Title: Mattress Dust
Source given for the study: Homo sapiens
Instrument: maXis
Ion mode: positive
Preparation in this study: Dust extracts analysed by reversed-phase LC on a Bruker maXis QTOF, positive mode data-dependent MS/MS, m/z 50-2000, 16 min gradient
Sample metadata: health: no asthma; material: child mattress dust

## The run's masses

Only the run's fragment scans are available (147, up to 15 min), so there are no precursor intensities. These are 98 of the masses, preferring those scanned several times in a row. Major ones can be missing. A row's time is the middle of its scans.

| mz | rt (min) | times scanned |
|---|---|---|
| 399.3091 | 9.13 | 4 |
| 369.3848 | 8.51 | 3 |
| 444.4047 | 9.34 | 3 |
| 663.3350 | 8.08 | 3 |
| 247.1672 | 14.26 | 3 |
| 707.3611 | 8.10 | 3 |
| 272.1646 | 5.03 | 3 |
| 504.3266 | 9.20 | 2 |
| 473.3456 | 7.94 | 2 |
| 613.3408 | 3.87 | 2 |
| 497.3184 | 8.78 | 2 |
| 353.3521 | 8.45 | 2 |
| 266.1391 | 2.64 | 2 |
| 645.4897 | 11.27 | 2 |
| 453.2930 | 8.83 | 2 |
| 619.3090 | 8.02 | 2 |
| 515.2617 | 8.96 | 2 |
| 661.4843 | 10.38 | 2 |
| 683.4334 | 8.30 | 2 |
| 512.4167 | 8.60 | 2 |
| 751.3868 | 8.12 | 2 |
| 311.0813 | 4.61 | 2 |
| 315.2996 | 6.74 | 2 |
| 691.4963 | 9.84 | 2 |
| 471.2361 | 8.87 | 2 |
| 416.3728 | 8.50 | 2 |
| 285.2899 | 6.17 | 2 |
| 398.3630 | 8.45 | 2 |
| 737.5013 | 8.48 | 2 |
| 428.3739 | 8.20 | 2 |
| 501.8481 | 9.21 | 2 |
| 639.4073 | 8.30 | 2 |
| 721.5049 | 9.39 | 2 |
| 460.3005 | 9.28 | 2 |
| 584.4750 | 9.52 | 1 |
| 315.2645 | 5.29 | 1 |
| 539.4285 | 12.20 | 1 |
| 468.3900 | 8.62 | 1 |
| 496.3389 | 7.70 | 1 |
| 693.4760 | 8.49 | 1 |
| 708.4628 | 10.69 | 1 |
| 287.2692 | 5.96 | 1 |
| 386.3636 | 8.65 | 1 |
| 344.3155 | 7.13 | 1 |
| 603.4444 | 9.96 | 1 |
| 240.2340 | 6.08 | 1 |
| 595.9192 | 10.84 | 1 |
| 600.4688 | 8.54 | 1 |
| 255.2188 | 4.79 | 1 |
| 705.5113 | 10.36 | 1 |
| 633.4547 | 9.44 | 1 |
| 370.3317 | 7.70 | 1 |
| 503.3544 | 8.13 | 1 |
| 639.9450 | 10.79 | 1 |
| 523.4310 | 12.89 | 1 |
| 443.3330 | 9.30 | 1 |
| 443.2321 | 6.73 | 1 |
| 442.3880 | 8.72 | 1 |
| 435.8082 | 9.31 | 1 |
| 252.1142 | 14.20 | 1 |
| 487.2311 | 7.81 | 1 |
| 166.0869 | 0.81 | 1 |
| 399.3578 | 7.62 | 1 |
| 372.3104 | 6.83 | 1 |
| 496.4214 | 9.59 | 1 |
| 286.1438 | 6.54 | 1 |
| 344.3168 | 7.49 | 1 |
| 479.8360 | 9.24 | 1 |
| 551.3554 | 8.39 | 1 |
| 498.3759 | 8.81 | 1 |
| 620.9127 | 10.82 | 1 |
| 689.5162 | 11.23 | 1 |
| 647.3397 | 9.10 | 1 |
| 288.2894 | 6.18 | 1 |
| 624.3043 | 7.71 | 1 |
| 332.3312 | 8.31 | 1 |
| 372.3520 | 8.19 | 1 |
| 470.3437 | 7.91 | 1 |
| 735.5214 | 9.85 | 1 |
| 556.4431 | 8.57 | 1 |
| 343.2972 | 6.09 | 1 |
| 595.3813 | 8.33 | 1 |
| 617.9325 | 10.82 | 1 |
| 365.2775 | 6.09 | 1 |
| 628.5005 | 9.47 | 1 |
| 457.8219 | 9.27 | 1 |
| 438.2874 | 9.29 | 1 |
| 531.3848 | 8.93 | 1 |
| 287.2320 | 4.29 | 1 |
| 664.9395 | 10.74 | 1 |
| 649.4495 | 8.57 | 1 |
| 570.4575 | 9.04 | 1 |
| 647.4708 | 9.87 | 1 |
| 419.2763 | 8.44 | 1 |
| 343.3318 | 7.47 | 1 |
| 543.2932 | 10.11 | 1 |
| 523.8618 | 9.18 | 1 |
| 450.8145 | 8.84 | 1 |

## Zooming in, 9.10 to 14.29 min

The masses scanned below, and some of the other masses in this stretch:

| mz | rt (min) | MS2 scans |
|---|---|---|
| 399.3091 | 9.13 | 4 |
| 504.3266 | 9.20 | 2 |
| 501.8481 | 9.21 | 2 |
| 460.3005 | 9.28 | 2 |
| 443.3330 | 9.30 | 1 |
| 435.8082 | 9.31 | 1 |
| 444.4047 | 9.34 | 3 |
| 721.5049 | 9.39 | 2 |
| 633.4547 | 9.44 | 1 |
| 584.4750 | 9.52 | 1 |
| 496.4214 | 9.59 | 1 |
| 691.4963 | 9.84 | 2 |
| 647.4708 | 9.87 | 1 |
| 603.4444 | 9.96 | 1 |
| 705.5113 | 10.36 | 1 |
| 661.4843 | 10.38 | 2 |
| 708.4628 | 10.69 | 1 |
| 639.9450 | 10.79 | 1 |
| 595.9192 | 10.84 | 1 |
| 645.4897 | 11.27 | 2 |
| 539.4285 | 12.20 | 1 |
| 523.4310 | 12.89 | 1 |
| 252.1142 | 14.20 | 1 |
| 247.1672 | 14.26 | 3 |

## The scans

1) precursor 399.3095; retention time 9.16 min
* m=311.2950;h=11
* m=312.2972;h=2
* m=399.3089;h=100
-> Tentatively 2-[2-[2-(2-tridecan-7-yloxyethoxy)ethoxy]ethoxy]ethanol, CCCCCCC(CCCCCC)OCCOCCOCCOCCO or a related isomer (C21H44O5, [M+Na]+). Likely class: Organooxygen compounds. This ion alone may not settle the call.
Peaks:
- 399.3089 = C21H44NaO5+ precursor
- 311.2950 = C20H39O2+

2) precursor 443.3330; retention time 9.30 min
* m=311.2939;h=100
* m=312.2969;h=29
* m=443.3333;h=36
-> Likely formula C23H48O6 ([M+Na]+, ion C23H48NaO6+). Likely class: Organooxygen compounds. This ion alone may not settle the call.
Peaks:
- 443.3333 = C23H48NaO6+ precursor
- 311.2939 = C20H39O2+

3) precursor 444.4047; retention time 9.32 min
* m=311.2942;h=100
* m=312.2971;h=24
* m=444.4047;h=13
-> Best ion formula, uncertain: C26H54NO4+.
Candidates for C26H54NO4 [M]+, with the chance of each:
- CCCCCCCCCCCCCCCCCC(=O)OCC[N+](C)(C)CCOCCO (in silico) 0.11
- something else 0.89
Peaks:
- 444.4047 = C26H54NO4+ precursor
- 311.2942 = C20H39O2+ (loss of C6H15NO2)

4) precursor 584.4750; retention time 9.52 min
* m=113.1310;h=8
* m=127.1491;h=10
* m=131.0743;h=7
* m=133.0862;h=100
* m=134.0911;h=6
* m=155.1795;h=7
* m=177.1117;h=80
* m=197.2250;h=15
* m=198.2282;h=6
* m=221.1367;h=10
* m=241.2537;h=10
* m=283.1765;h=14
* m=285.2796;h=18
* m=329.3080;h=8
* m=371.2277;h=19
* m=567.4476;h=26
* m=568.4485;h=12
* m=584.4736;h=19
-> Tentatively CCCCCCCCCCCCCCOCCOCCOCCOCCOCCOCCOCCOCCO or a related isomer (C30H62O9, [M+NH4]+). Likely class: Organooxygen compounds.
Peaks:
- 584.4736 = C30H66NO9+ precursor
- 567.4476 = C30H63O9+ (loss of NH3)
- 371.2277 = C16H35O9+
- 285.2796 = C18H37O2+
- 283.1765 = C12H27O7+
- 241.2537 = C16H33O+
- 221.1367 = C10H21O5+
- 197.2250 = C14H29+
- 177.1117 = C8H17O4+
- 155.1795 = C11H23+
- 133.0862 = C6H13O3+
- 127.1491 = C9H19+
- 113.1310 = C8H17+

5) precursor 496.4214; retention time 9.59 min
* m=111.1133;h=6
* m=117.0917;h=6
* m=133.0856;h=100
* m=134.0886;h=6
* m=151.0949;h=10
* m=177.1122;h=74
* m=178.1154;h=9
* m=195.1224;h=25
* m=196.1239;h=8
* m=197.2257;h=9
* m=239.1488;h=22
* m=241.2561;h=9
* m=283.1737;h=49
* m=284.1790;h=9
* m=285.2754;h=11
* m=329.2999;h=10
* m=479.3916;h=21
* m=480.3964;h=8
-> Likely formula C26H54O7 ([M+NH4]+, ion C26H58NO7+). Likely class: Organooxygen compounds. This scan alone may not settle the call.
Candidates for C26H54O7 [M+NH4]+, with the chance of each:
- 3,6,9,12,15,18-Hexaoxadotriacontan-1-ol, CCCCCCCCCCCCCCOCCOCCOCCOCCOCCOCCO 0.42
- something else 0.58
Peaks:
- 479.3916 = C26H55O7+ (loss of NH3)
- 283.1737 = C12H27O7+
- 239.1488 = C10H23O6+
- 197.2257 = C14H29+
- 195.1224 = C8H19O5+
- 151.0949 = C6H15O4+
- 117.0917 = C6H13O2+

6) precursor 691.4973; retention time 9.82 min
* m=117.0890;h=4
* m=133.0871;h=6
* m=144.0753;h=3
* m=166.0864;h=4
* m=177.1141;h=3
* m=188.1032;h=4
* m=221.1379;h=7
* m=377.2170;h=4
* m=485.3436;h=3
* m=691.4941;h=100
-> Likely formula C35H72O11 ([M+Na]+, ion C35H72NaO11+). This ion alone may not settle the call.
Peaks:
- 691.4941 = C35H72NaO11+ precursor
- 485.3436 = C25H50NaO7+
- 221.1379 = C10H21O5+
- 177.1141 = C8H17O4+
- 133.0871 = C6H13O3+

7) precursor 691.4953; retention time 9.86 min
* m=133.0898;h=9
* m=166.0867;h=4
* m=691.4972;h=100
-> Best ion formula, uncertain: C35H72NaO11+. This ion alone may not settle the call.

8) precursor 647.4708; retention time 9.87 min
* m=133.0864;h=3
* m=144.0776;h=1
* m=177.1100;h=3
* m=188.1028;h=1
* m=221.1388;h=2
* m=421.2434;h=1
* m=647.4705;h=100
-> Likely formula C33H68O10 ([M+Na]+, ion C33H68NaO10+).
Candidates for C33H68O10 [M+Na]+, with the chance of each:
- CCCCCCCCCCCCCCCOCCOCCOCCOCCOCCOCCOCCOCCOCCO 0.39
- CCCCCCCCCCCCCOCCOCCOCCOCCOCCOCCOCCOCCOCCOCC 0.12
- CCCCCCCCCCCCOCC(C)OCC(C)OCC(C)OCCOCCOCCOCCOCCOCCO 0.05
- something else 0.44
Peaks:
- 647.4705 = C33H68NaO10+ precursor
- 421.2434 = C18H38NaO9+
- 221.1388 = C10H21O5+
- 177.1100 = C8H17O4+
- 133.0864 = C6H13O3+

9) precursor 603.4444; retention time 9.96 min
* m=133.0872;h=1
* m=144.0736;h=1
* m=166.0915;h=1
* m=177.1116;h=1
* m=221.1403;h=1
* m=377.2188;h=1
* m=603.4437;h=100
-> Likely formula C31H64O9 ([M+Na]+, ion C31H64NaO9+). This scan alone may not settle the call.
Candidates for C31H64O9 [M+Na]+, with the chance of each:
- CCCCCCCCCCCCCOCCOCCOCCOCCOCCOCCOCCOCCOCC 0.12
- CCCCCCCCCCCCCCCOCCOCCOCCOCCOCCOCCOCCOCCO 0.04
- CCCCCCCCCCCCOCC(C)OCC(C)OCC(C)OCCOCCOCCOCCOCCO 0.03
- something else 0.81
Peaks:
- 603.4437 = C31H64NaO9+ precursor
- 377.2188 = C16H34NaO8+

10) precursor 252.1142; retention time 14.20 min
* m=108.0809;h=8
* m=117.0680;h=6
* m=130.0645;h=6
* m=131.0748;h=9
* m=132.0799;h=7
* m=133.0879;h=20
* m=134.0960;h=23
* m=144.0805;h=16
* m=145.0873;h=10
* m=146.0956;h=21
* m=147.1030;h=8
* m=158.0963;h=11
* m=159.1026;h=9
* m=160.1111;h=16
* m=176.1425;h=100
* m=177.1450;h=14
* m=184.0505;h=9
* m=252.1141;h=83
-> Candidate ion formulas, none certain: C14H19ClNO+ 0.38.

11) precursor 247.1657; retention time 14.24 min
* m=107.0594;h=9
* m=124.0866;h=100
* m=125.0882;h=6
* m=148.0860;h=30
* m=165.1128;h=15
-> Best ion formula, uncertain: C12H19N6+.
Peaks:
- 165.1128 = C8H13N4+ (loss of C4H6N2)
- 148.0860 = C8H10N3+ (loss of C4H9N3)
- 124.0866 = C6H10N3+ (loss of C6H9N3)
- 107.0594 = C6H7N2+ (loss of C6H12N4)

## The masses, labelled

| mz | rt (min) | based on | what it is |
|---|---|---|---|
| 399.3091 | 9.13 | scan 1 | tentatively 2-[2-[2-(2-tridecan-7-yloxyethoxy)ethoxy]ethoxy]ethanol or an isomer, C21H44O5 [M+Na]+, usually a lab contaminant |
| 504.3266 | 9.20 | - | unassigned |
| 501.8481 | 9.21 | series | probably an ethoxylated polymer, in a series with steps of C2H4O |
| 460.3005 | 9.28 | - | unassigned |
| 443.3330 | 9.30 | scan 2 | probably C23H48O6 [M+Na]+ |
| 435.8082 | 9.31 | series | probably an ethoxylated polymer, in a series with steps of C2H4O |
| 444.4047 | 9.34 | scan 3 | tentatively C26H54NO4+ |
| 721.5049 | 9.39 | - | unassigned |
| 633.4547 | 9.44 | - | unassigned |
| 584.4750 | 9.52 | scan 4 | tentatively CCCCCCCCCCCCCCOCCOCCOCCOCCOCCOCCOCCOCCO or an isomer, C30H62O9 [M+NH4]+, usually a lab contaminant |
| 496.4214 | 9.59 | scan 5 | probably C26H54O7 [M+NH4]+ |
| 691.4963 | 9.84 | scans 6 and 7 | probably C35H72O11 [M+Na]+ |
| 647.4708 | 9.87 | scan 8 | probably C33H68O10 [M+Na]+ |
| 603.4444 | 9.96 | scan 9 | probably C31H64O9 [M+Na]+ |
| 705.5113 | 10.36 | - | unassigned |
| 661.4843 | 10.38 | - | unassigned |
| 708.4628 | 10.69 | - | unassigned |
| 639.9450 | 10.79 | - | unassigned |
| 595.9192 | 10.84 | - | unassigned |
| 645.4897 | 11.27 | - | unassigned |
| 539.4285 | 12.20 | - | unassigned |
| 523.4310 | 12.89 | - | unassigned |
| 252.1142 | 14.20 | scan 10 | unassigned |
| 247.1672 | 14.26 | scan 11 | tentatively C12H19N6+ |